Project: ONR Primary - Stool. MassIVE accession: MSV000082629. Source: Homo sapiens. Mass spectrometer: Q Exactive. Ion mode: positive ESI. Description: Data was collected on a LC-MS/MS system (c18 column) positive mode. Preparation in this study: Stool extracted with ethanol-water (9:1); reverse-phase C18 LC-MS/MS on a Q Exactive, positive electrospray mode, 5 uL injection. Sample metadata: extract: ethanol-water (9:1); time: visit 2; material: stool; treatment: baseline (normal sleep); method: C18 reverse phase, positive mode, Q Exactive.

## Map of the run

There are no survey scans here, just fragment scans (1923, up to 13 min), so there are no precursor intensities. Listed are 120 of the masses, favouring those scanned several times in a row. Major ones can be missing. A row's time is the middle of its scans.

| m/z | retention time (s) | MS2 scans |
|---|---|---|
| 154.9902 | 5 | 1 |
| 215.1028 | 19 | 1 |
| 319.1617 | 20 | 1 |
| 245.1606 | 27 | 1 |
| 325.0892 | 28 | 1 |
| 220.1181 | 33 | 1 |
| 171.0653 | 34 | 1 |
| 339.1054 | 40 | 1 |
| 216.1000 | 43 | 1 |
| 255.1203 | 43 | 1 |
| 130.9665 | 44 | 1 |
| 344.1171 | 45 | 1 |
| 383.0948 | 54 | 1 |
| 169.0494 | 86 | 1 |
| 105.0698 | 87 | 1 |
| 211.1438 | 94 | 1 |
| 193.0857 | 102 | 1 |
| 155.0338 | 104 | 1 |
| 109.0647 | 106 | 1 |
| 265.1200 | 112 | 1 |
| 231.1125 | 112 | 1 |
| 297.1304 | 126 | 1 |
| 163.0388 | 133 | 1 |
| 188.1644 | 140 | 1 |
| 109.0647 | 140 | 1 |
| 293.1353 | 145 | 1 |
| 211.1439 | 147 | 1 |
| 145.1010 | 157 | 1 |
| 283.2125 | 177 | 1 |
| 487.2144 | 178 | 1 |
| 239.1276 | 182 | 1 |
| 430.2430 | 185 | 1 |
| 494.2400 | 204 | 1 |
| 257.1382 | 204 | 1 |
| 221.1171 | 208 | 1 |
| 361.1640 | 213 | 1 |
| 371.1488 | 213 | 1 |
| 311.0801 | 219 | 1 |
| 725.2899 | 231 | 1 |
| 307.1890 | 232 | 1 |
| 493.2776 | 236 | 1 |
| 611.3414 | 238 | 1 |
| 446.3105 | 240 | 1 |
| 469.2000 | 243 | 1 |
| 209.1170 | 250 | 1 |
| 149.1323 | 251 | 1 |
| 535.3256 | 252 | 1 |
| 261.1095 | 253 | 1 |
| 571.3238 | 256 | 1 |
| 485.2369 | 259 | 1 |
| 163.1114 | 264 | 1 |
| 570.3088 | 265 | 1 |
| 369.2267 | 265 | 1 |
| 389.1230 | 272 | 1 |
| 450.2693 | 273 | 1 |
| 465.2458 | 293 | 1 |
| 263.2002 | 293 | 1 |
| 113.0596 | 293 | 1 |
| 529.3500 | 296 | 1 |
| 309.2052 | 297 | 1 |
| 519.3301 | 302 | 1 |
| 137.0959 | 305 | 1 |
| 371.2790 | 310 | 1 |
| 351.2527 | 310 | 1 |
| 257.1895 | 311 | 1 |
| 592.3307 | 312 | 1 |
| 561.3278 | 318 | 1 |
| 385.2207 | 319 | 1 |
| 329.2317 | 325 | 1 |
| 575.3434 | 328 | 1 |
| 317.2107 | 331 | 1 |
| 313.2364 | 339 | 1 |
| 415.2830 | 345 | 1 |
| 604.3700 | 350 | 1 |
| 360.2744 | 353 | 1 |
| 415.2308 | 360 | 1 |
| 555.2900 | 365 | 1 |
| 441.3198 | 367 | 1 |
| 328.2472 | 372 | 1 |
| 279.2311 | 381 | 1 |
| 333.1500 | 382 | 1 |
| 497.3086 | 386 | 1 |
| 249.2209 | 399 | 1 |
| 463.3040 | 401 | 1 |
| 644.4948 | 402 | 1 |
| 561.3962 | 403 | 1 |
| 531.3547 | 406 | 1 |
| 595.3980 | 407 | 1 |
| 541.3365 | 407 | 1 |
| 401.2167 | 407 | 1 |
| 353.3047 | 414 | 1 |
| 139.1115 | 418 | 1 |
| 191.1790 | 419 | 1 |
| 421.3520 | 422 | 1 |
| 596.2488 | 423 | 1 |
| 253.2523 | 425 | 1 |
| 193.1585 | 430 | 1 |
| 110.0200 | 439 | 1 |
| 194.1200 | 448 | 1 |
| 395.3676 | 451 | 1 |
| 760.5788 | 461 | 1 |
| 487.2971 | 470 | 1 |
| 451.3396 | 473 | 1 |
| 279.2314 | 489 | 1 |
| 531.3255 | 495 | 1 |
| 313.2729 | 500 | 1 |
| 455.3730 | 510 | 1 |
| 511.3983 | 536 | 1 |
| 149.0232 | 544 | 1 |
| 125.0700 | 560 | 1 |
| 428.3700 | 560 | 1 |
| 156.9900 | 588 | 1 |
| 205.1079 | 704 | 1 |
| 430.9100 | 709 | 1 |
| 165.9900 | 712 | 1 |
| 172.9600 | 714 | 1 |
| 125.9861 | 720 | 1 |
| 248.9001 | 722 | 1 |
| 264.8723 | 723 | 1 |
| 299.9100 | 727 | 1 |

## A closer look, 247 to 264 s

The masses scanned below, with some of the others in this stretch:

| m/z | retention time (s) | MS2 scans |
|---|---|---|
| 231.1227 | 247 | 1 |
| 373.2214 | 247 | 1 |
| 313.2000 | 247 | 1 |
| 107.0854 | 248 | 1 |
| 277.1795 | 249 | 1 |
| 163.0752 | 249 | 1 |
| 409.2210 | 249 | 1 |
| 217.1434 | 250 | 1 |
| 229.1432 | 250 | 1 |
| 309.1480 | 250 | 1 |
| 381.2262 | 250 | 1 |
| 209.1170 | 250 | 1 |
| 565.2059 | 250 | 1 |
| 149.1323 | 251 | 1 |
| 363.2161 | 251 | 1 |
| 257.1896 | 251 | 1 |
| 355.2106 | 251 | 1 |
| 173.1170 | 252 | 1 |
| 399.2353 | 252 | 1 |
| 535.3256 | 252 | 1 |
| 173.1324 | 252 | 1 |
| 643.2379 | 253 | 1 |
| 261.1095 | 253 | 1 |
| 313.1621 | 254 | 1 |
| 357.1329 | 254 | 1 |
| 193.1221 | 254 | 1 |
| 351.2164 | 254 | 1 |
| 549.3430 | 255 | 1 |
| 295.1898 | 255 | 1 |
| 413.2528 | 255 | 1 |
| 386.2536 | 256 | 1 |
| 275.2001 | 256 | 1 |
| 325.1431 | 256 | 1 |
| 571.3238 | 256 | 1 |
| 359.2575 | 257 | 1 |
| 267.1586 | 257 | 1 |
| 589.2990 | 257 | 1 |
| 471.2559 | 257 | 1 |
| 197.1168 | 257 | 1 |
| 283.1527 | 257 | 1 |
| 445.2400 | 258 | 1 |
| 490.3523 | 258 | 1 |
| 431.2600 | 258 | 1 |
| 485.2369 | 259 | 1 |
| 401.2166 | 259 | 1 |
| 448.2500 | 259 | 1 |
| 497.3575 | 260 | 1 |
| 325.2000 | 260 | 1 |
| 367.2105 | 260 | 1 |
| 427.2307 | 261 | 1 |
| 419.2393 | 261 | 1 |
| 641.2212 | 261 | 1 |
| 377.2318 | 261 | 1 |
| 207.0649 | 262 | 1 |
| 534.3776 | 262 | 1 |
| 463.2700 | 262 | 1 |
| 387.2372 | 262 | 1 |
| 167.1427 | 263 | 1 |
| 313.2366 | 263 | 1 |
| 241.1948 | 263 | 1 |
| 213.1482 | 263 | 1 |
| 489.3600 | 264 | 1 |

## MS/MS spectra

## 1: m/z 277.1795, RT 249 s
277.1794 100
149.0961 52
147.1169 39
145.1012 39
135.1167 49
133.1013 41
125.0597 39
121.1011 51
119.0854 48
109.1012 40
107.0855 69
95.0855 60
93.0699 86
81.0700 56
Ion formula C17H25O3+; adduct and structure open. Estimated probability 0.99.
Peak formulas, by exact mass: 277.1794 = C17H25O3+ (precursor) | 149.0961 = C10H13O+ | 147.1169 = C11H15+ | 145.1012 = C11H13+ | 135.1167 = C10H15+ | 133.1013 = C10H13+ | 125.0597 = C7H9O2+ | 119.0854 = C9H11+ | 109.1012 = C8H13+ | 107.0855 = C8H11+ | 95.0855 = C7H11+ | 93.0699 = C7H9+ | 81.0700 = C6H9+

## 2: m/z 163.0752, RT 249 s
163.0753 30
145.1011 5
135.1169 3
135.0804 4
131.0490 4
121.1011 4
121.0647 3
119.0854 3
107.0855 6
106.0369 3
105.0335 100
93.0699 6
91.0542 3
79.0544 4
Ion formula C10H11O2+; adduct and structure open. Estimated probability 1.00.
Peak formulas, by exact mass: 163.0753 = C10H11O2+ (precursor) | 135.0804 = C9H11O+ | 107.0855 = C8H11+ | 105.0335 = C7H5O+ | 93.0699 = C7H9+
Structure candidates for C10H10O2 [M+H]+, most likely first: Allyl benzoate, C=CCOC(=O)c1ccccc1 38% | Benzoylacetone, CC(=O)CC(=O)c1ccccc1 10% | cyclopropyl benzoate, O=C(OC1CC1)c1ccccc1 6% | other 46%

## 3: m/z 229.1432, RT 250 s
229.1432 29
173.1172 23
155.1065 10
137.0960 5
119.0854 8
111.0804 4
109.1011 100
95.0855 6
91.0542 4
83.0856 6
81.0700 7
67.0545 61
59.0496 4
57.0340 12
C12H21O4+; most likely C12H20O4 as [M+H]+. No structure assigned. Estimated probability 0.96.
Peak formulas, by exact mass: 229.1432 = C12H21O4+ (precursor) | 173.1172 = C9H17O3+ | 155.1065 = C9H15O2+ | 137.0960 = C9H13O+ | 119.0854 = C9H11+ | 111.0804 = C7H11O+ | 109.1011 = C8H13+ | 95.0855 = C7H11+ | 91.0542 = C7H7+ | 83.0856 = C6H11+ | 81.0700 = C6H9+ | 67.0545 = C5H7+ | 57.0340 = C3H5O+

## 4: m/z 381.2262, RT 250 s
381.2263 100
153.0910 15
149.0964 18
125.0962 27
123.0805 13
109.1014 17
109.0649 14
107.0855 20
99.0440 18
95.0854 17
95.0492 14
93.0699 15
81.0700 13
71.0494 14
Ion formula probably C21H33O6+. Estimated probability 0.64.
Peak formulas, by exact mass: 381.2263 = C21H33O6+ (precursor) | 153.0910 = C9H13O2+ | 149.0964 = C10H13O+ | 125.0962 = C8H13O+ | 123.0805 = C8H11O+ | 109.1014 = C8H13+ | 109.0649 = C7H9O+ | 107.0855 = C8H11+ | 99.0440 = C5H7O2+ | 95.0854 = C7H11+ | 95.0492 = C6H7O+ | 93.0699 = C7H9+ | 81.0700 = C6H9+ | 71.0494 = C4H7O+

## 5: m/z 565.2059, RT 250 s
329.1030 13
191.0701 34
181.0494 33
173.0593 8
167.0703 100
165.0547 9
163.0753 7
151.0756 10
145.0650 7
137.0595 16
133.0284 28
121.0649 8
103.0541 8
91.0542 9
Ion formula C31H33O10+; adduct and structure open. Estimated probability 0.93.
Peak formulas, by exact mass: 329.1030 = C18H17O6+ | 191.0701 = C11H11O3+ | 181.0494 = C9H9O4+ | 173.0593 = C11H9O2+ | 167.0703 = C9H11O3+ | 165.0547 = C9H9O3+ | 163.0753 = C10H11O2+ | 151.0756 = C9H11O2+ | 145.0650 = C10H9O+ | 137.0595 = C8H9O2+ | 133.0284 = C8H5O2+ | 121.0649 = C8H9O+ | 103.0541 = C8H7+ | 91.0542 = C7H7+

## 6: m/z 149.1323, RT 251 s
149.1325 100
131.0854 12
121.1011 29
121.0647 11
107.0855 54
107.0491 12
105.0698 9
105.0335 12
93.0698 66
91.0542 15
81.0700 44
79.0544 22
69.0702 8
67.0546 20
Ion formula C11H17+; adduct and structure open. Estimated probability 1.00.
Peak formulas, by exact mass: 149.1325 = C11H17+ (precursor) | 107.0855 = C8H11+ | 105.0698 = C8H9+ | 93.0698 = C7H9+ | 91.0542 = C7H7+ | 81.0700 = C6H9+ | 79.0544 = C6H7+ | 69.0702 = C5H9+ | 67.0546 = C5H7+

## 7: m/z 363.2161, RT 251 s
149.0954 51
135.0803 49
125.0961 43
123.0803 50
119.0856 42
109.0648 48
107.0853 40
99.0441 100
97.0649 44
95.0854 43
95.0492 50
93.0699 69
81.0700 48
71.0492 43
C21H31O5+; most likely C21H30O5 as [M+H]+. No structure assigned. Estimated probability 0.75.
Peak formulas, by exact mass: 149.0954 = C10H13O+ | 135.0803 = C9H11O+ | 125.0961 = C8H13O+ | 123.0803 = C8H11O+ | 119.0856 = C9H11+ | 109.0648 = C7H9O+ | 107.0853 = C8H11+ | 99.0441 = C5H7O2+ | 97.0649 = C6H9O+ | 95.0854 = C7H11+ | 95.0492 = C6H7O+ | 93.0699 = C7H9+ | 81.0700 = C6H9+ | 71.0492 = C4H7O+

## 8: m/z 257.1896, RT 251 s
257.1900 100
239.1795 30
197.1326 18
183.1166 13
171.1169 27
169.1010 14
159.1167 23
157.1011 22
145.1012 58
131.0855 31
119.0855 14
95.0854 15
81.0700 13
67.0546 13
Ion formula C18H25O+; adduct and structure open. Estimated probability 1.00.
Peak formulas, by exact mass: 257.1900 = C18H25O+ (precursor) | 239.1795 = C18H23+ | 197.1326 = C15H17+ | 183.1166 = C14H15+ | 171.1169 = C13H15+ | 169.1010 = C13H13+ | 159.1167 = C12H15+ | 157.1011 = C12H13+ | 145.1012 = C11H13+ | 131.0855 = C10H11+ | 119.0855 = C9H11+ | 95.0854 = C7H11+ | 81.0700 = C6H9+ | 67.0546 = C5H7+

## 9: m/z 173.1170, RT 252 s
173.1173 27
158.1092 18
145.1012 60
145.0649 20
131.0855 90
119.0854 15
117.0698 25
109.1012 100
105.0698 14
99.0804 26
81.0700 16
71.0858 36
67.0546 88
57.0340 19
Ion formula C9H17O3+; adduct and structure open. Estimated probability 1.00.
Peak formulas, by exact mass: 173.1173 = C9H17O3+ (precursor) | 119.0854 = C9H11+ | 109.1012 = C8H13+ | 105.0698 = C8H9+ | 99.0804 = C6H11O+ | 81.0700 = C6H9+ | 71.0858 = C5H11+ | 67.0546 = C5H7+ | 57.0340 = C3H5O+

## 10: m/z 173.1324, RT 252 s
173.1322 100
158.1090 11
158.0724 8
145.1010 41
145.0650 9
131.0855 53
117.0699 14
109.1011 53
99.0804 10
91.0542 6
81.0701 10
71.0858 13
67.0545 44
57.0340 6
Ion formula C13H17+; adduct and structure open. Estimated probability 0.99.
Peak formulas, by exact mass: 173.1322 = C13H17+ (precursor) | 158.1090 = C12H14+• | 145.1010 = C11H13+ | 131.0855 = C10H11+ | 117.0699 = C9H9+ | 109.1011 = C8H13+ | 91.0542 = C7H7+ | 81.0701 = C6H9+ | 71.0858 = C5H11+ | 67.0545 = C5H7+

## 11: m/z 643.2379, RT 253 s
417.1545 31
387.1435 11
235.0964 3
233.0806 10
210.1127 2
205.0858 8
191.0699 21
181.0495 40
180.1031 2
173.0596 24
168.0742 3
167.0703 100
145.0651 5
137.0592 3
C33H39O13+; most likely C33H38O13 as [M+H]+. No structure assigned. Estimated probability 0.92. Likely class: Furanoid lignans.
Peak formulas, by exact mass: 417.1545 = C22H25O8+ | 387.1435 = C21H23O7+ | 233.0806 = C13H13O4+ | 205.0858 = C12H13O3+ | 191.0699 = C11H11O3+ | 181.0495 = C9H9O4+ | 173.0596 = C11H9O2+ | 167.0703 = C9H11O3+ | 145.0651 = C10H9O+

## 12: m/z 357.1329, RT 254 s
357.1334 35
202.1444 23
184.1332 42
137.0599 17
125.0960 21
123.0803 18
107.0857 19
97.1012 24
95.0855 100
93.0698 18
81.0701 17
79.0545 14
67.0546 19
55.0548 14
Ion formula probably C20H21O6+. Estimated probability 0.86.
Peak formulas, by exact mass: 357.1334 = C20H21O6+ (precursor) | 137.0599 = C8H9O2+ | 125.0960 = C8H13O+ | 123.0803 = C8H11O+ | 107.0857 = C8H11+ | 97.1012 = C7H13+ | 95.0855 = C7H11+ | 93.0698 = C7H9+ | 81.0701 = C6H9+ | 79.0545 = C6H7+ | 67.0546 = C5H7+ | 55.0548 = C4H7+

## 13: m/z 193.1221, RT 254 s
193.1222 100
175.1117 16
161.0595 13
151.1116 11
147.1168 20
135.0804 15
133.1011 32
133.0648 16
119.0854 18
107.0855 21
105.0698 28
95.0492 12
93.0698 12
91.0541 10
Ion formula C12H17O2+; adduct and structure open. Estimated probability 1.00.
Peak formulas, by exact mass: 193.1222 = C12H17O2+ (precursor) | 175.1117 = C12H15O+ | 151.1116 = C10H15O+ | 147.1168 = C11H15+ | 135.0804 = C9H11O+ | 133.1011 = C10H13+ | 133.0648 = C9H9O+ | 119.0854 = C9H11+ | 107.0855 = C8H11+ | 105.0698 = C8H9+ | 95.0492 = C6H7O+ | 93.0698 = C7H9+ | 91.0541 = C7H7+

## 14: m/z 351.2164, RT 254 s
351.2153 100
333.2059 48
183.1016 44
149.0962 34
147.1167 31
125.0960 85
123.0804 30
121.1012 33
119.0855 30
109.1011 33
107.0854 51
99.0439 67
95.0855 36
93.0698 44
Ion formula C20H31O5+; adduct and structure open. Estimated probability 1.00.
Peak formulas, by exact mass: 351.2153 = C20H31O5+ (precursor) | 333.2059 = C20H29O4+ | 183.1016 = C10H15O3+ | 149.0962 = C10H13O+ | 147.1167 = C11H15+ | 125.0960 = C8H13O+ | 123.0804 = C8H11O+ | 119.0855 = C9H11+ | 109.1011 = C8H13+ | 107.0854 = C8H11+ | 99.0439 = C5H7O2+ | 95.0855 = C7H11+ | 93.0698 = C7H9+

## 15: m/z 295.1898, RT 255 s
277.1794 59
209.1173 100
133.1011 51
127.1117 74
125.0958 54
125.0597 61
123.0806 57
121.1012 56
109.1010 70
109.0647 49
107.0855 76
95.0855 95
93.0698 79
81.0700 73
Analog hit: FA 18:3;O2 | [M+H-H2O]+ | delta +1.9793 | +O -CH2. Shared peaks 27, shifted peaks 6. Ion formula C17H27O4+. The formula is firmer than the structure.
Peak formulas, by exact mass: 277.1794 = C17H25O3+ | 133.1011 = C10H13+ | 125.0958 = C8H13O+ | 125.0597 = C7H9O2+ | 123.0806 = C8H11O+ | 109.1010 = C8H13+ | 109.0647 = C7H9O+ | 107.0855 = C8H11+ | 95.0855 = C7H11+ | 93.0698 = C7H9+ | 81.0700 = C6H9+

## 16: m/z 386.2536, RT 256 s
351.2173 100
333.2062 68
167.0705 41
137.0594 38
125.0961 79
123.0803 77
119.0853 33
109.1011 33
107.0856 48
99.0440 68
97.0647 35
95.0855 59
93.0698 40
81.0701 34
C20H36NO6+; most likely C20H32O6 as [M+NH4]+. No structure assigned. Estimated probability 0.92.
Peak formulas, by exact mass: 351.2173 = C20H31O5+ | 333.2062 = C20H29O4+ | 167.0705 = C9H11O3+ | 137.0594 = C8H9O2+ | 125.0961 = C8H13O+ | 123.0803 = C8H11O+ | 119.0853 = C9H11+ | 109.1011 = C8H13+ | 107.0856 = C8H11+ | 99.0440 = C5H7O2+ | 97.0647 = C6H9O+ | 95.0855 = C7H11+ | 93.0698 = C7H9+ | 81.0701 = C6H9+

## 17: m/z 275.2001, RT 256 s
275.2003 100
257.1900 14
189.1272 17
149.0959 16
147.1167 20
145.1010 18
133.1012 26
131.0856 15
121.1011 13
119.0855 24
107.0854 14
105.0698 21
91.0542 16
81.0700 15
Ion formula C18H27O2+; adduct and structure open. Estimated probability 1.00. Likely class: Fatty Acyls.
Peak formulas, by exact mass: 275.2003 = C18H27O2+ (precursor) | 257.1900 = C18H25O+ | 189.1272 = C13H17O+ | 149.0959 = C10H13O+ | 147.1167 = C11H15+ | 145.1010 = C11H13+ | 133.1012 = C10H13+ | 131.0856 = C10H11+ | 119.0855 = C9H11+ | 107.0854 = C8H11+ | 105.0698 = C8H9+ | 91.0542 = C7H7+ | 81.0700 = C6H9+

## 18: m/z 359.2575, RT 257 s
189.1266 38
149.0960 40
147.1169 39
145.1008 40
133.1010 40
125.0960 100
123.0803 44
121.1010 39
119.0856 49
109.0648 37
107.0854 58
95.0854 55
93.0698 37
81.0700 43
Ion formula probably C23H35O3+. Estimated probability 0.78.
Peak formulas, by exact mass: 189.1266 = C13H17O+ | 149.0960 = C10H13O+ | 147.1169 = C11H15+ | 145.1008 = C11H13+ | 133.1010 = C10H13+ | 125.0960 = C8H13O+ | 123.0803 = C8H11O+ | 119.0856 = C9H11+ | 109.0648 = C7H9O+ | 107.0854 = C8H11+ | 95.0854 = C7H11+ | 93.0698 = C7H9+ | 81.0700 = C6H9+

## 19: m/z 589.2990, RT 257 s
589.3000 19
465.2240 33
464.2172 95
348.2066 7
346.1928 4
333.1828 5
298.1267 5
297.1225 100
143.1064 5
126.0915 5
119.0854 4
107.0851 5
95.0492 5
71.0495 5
C33H41N4O6+; most likely C33H40N4O6 as [M+H]+. No structure assigned. Estimated probability 0.93. Likely class: Tetrapyrroles and derivatives.
Peak formulas, by exact mass: 589.3000 = C33H41N4O6+ (precursor) | 464.2172 = C26H30N3O5+ | 348.2066 = C22H26N3O+ | 297.1225 = C17H17N2O3+ | 143.1064 = C8H15O2+ | 126.0915 = C7H12NO+ | 119.0854 = C9H11+ | 107.0851 = C8H11+ | 95.0492 = C6H7O+ | 71.0495 = C4H7O+

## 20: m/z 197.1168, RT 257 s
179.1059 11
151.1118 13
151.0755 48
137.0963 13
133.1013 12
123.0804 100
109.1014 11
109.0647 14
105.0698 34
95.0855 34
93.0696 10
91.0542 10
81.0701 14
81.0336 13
Ion formula C11H17O3+; adduct and structure open. Estimated probability 1.00.
Peak formulas, by exact mass: 179.1059 = C11H15O2+ | 151.1118 = C10H15O+ | 151.0755 = C9H11O2+ | 137.0963 = C9H13O+ | 133.1013 = C10H13+ | 123.0804 = C8H11O+ | 109.1014 = C8H13+ | 109.0647 = C7H9O+ | 105.0698 = C8H9+ | 95.0855 = C7H11+ | 93.0696 = C7H9+ | 91.0542 = C7H7+ | 81.0701 = C6H9+ | 81.0336 = C5H5O+

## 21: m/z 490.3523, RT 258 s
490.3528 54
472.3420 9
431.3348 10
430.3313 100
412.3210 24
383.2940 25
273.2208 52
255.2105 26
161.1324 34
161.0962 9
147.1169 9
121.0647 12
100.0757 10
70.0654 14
Ion formula C29H48NO5+; adduct and structure open. Estimated probability 1.00. Likely class: Steroids and steroid derivatives.
Peak formulas, by exact mass: 490.3528 = C29H48NO5+ (precursor) | 472.3420 = C29H46NO4+ | 430.3313 = C27H44NO3+ | 412.3210 = C27H42NO2+ | 383.2940 = C26H39O2+ | 273.2208 = C19H29O+ | 255.2105 = C19H27+ | 161.1324 = C12H17+ | 161.0962 = C11H13O+ | 147.1169 = C11H15+ | 121.0647 = C8H9O+ | 100.0757 = C5H10NO+ | 70.0654 = C4H8N+

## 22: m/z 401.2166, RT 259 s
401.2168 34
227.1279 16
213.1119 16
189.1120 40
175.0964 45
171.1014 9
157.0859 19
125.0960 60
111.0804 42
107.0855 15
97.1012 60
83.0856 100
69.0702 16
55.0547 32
Ion formula probably C20H33O8+. Estimated probability 0.70.
Peak formulas, by exact mass: 401.2168 = C20H33O8+ (precursor) | 227.1279 = C12H19O4+ | 213.1119 = C11H17O4+ | 189.1120 = C9H17O4+ | 175.0964 = C8H15O4+ | 171.1014 = C9H15O3+ | 157.0859 = C8H13O3+ | 125.0960 = C8H13O+ | 111.0804 = C7H11O+ | 107.0855 = C8H11+ | 97.1012 = C7H13+ | 83.0856 = C6H11+ | 69.0702 = C5H9+ | 55.0547 = C4H7+

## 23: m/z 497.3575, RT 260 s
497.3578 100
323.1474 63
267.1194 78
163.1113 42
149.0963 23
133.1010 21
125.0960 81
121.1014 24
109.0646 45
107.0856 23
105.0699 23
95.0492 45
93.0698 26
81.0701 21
Ion formula probably C27H49N2O6+. Estimated probability 0.59.
Peak formulas, by exact mass: 497.3578 = C27H49N2O6+ (precursor) | 163.1113 = C11H15O+ | 149.0963 = C10H13O+ | 133.1010 = C10H13+ | 125.0960 = C8H13O+ | 109.0646 = C7H9O+ | 107.0856 = C8H11+ | 105.0699 = C8H9+ | 95.0492 = C6H7O+ | 93.0698 = C7H9+ | 81.0701 = C6H9+

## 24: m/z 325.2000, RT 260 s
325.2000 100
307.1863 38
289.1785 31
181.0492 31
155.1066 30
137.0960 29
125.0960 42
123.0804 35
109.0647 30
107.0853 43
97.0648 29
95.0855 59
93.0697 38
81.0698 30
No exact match. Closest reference: FA 18:3;O2 ([M+H-H2O]+ 293.2111), shifted by +31.9898 (+O2). 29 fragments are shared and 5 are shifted. Ion formula C18H29O5+. Reads as two more oxygens. The formula is firmer than the structure.
Peak formulas, by exact mass: 325.2000 = C18H29O5+ (precursor) | 155.1066 = C9H15O2+ | 137.0960 = C9H13O+ | 125.0960 = C8H13O+ | 123.0804 = C8H11O+ | 109.0647 = C7H9O+ | 107.0853 = C8H11+ | 97.0648 = C6H9O+ | 95.0855 = C7H11+ | 93.0697 = C7H9+ | 81.0698 = C6H9+

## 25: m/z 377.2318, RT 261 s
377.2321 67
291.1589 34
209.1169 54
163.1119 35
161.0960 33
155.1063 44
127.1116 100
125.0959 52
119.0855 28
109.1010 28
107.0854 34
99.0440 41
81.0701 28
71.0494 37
Ion formula probably C22H33O5+. Estimated probability 0.84.
Peak formulas, by exact mass: 377.2321 = C22H33O5+ (precursor) | 291.1589 = C17H23O4+ | 209.1169 = C12H17O3+ | 163.1119 = C11H15O+ | 161.0960 = C11H13O+ | 155.1063 = C9H15O2+ | 127.1116 = C8H15O+ | 125.0959 = C8H13O+ | 119.0855 = C9H11+ | 109.1010 = C8H13+ | 107.0854 = C8H11+ | 99.0440 = C5H7O2+ | 81.0701 = C6H9+ | 71.0494 = C4H7O+

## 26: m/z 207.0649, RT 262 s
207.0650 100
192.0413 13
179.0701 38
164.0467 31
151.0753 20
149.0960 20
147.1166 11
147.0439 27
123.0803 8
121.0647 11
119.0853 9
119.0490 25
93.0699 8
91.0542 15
Ion formula C11H11O4+; adduct and structure open. Estimated probability 1.00.
Peak formulas, by exact mass: 207.0650 = C11H11O4+ (precursor) | 192.0413 = C10H8O4+• | 179.0701 = C10H11O3+ | 164.0467 = C9H8O3+• | 151.0753 = C9H11O2+ | 147.0439 = C9H7O2+ | 123.0803 = C8H11O+ | 121.0647 = C8H9O+ | 119.0853 = C9H11+ | 119.0490 = C8H7O+ | 93.0699 = C7H9+ | 91.0542 = C7H7+

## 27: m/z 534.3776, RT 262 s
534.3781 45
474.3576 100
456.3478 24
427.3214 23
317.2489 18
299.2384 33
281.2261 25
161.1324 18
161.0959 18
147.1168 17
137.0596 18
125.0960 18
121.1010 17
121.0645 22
Mass differences fit C2H4O2 to 474.3576. Fragments with one fitting formula: 161.1324 C12H17+, 147.1168 C11H15+, 125.0960 C8H13O+, 121.0645 C8H9O+.

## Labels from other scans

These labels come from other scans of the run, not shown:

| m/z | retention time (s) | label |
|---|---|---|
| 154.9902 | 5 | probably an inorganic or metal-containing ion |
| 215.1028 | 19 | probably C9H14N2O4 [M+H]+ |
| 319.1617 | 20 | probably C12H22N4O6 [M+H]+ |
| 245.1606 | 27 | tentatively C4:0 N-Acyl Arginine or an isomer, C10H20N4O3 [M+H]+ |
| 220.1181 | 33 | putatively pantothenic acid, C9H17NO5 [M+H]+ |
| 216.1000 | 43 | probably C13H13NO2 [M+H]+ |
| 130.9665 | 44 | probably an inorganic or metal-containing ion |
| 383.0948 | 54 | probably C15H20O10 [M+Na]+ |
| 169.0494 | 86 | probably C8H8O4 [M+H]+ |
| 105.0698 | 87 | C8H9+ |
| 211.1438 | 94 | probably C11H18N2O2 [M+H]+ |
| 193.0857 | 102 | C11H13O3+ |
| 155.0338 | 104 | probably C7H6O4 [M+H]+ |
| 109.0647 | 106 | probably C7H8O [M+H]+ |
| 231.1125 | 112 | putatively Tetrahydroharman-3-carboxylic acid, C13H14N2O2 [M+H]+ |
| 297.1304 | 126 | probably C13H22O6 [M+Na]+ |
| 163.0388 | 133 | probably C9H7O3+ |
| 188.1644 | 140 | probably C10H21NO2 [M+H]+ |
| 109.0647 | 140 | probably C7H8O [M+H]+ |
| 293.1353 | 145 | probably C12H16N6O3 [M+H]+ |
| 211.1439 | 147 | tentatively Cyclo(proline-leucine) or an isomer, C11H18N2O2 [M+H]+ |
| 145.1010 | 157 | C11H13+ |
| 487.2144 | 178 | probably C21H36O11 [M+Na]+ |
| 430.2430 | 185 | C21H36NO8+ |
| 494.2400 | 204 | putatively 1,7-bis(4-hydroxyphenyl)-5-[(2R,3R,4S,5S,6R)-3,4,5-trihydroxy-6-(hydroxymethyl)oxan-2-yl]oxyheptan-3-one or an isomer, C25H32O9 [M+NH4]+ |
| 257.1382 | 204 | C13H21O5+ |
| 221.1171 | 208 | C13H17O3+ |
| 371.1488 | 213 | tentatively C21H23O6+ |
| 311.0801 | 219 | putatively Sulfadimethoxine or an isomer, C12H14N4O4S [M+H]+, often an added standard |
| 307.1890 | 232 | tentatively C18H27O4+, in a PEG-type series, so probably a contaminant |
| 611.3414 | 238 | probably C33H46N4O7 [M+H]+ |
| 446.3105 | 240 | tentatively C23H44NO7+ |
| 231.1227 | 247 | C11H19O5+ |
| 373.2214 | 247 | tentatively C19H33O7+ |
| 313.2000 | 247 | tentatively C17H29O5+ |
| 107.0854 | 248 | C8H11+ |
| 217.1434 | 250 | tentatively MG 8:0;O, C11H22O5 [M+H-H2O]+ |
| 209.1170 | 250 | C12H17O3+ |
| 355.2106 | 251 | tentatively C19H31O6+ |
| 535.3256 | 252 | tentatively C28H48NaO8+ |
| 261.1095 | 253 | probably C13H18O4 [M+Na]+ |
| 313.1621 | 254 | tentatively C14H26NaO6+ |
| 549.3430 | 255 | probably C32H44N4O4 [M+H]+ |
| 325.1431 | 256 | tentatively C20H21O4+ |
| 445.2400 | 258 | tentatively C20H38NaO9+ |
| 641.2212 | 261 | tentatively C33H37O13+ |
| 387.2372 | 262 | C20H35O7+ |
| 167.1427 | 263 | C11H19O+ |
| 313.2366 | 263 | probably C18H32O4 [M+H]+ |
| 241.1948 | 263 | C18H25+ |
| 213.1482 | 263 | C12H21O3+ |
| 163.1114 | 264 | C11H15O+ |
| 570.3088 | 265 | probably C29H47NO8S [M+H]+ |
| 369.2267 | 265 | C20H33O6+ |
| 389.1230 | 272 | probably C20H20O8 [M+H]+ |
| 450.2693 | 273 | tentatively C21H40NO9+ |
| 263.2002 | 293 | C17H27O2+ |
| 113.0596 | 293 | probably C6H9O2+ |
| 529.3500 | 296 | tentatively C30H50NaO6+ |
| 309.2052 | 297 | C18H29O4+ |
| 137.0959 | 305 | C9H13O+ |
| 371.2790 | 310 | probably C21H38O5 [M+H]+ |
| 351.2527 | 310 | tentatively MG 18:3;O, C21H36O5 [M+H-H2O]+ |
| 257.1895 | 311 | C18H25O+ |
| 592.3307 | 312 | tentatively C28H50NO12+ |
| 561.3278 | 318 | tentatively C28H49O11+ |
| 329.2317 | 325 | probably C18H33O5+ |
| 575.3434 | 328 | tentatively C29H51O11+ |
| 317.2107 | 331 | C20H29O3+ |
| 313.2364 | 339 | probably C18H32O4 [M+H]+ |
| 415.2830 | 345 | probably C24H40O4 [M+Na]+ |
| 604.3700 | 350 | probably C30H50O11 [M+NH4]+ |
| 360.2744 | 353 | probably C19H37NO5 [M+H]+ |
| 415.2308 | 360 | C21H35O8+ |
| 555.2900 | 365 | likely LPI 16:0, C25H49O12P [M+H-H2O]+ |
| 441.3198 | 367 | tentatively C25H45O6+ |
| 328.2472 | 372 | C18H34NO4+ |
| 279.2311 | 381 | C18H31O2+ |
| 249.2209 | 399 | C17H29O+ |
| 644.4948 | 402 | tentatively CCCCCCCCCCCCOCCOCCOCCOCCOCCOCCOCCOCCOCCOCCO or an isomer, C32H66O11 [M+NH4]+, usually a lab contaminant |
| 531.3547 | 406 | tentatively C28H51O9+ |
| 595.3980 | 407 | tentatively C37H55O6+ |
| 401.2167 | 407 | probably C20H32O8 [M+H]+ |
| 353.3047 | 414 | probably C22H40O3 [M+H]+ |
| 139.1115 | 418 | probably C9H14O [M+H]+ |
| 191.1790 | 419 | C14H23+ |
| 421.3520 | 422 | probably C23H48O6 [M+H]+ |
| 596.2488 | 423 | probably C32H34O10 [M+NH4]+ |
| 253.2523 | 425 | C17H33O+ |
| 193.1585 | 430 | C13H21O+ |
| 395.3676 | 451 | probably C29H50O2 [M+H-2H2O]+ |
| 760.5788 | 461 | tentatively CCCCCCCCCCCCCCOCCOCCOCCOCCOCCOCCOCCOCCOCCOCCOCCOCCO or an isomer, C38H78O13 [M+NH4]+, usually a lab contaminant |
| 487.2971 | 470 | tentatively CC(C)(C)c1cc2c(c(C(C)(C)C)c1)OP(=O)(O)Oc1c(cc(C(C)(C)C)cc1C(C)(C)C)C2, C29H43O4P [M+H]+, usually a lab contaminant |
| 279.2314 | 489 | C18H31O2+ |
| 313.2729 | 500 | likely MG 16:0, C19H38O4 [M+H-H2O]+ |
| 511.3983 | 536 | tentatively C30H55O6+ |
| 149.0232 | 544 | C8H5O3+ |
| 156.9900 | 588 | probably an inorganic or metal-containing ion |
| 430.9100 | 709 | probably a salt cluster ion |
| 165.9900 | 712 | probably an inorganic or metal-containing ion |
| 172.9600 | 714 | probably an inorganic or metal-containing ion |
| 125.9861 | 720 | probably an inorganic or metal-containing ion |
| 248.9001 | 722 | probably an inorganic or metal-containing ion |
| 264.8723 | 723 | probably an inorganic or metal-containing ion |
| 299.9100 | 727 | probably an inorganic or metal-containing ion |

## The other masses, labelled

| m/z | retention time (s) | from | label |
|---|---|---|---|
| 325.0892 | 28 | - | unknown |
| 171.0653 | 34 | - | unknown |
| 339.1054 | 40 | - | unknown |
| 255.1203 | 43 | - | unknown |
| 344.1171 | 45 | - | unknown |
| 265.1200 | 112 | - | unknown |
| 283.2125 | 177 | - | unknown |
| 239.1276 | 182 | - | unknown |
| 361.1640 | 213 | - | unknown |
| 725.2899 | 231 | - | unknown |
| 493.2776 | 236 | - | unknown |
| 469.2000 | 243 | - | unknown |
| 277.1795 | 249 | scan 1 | C17H25O3+ |
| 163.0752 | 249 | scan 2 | C10H11O2+ |
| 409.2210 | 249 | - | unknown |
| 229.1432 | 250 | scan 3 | probably C12H20O4 [M+H]+ |
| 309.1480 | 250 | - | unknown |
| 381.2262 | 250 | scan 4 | tentatively C21H33O6+ |
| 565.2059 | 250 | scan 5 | C31H33O10+ |
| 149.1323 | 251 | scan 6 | C11H17+ |
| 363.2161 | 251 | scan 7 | probably C21H30O5 [M+H]+ |
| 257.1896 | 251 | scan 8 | C18H25O+ |
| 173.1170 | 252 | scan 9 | C9H17O3+ |
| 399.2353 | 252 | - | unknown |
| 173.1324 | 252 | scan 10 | C13H17+ |
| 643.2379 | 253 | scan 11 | probably C33H38O13 [M+H]+ |
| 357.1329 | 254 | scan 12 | tentatively C20H21O6+ |
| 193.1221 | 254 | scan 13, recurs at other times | C12H17O2+ (perhaps background, or a peak's tail) |
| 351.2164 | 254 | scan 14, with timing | probably [M+H-H2O]+ of the molecule that gives 386.2536 (C20H32O6) |
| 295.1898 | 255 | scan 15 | C17H27O4+ |
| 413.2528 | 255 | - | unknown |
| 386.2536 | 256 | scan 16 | probably C20H32O6 [M+NH4]+ |
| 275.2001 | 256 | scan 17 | C18H27O2+ |
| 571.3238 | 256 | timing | probably [M+Na]+ of the molecule that gives 549.3430 (C32H44N4O4) |
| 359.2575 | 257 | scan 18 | tentatively C23H35O3+ |
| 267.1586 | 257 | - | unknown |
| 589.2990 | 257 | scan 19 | probably C33H40N4O6 [M+H]+ |
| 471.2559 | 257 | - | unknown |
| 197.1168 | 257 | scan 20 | C11H17O3+ |
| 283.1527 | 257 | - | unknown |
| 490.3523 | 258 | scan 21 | C29H48NO5+ |
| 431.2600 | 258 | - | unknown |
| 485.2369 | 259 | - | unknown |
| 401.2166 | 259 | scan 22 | tentatively C20H33O8+ |
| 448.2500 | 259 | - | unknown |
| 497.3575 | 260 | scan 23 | tentatively C27H49N2O6+ |
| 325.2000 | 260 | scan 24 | C18H29O5+ |
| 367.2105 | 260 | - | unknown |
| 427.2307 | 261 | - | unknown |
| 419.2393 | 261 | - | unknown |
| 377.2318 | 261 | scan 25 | tentatively C22H33O5+ |
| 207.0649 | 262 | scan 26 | C11H11O4+ |
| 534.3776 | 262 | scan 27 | unknown |
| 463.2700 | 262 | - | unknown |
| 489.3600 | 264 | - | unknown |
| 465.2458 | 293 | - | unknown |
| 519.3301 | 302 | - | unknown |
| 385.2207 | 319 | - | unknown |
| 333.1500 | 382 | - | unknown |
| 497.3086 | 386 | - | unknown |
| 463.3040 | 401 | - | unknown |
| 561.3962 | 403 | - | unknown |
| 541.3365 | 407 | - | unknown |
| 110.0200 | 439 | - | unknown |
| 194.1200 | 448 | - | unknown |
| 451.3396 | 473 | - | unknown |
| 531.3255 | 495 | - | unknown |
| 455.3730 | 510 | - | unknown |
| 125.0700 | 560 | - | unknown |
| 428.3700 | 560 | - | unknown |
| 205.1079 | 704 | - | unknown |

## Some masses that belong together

- At 255 s, 2 masses probably come from one molecule, C32H44N4O4: 549.3430 [M+H]+ and 571.3238 [M+Na]+.
- At 256 s, 2 masses probably come from one molecule, C20H32O6: 386.2536 [M+NH4]+ and 351.2164 [M+H-H2O]+.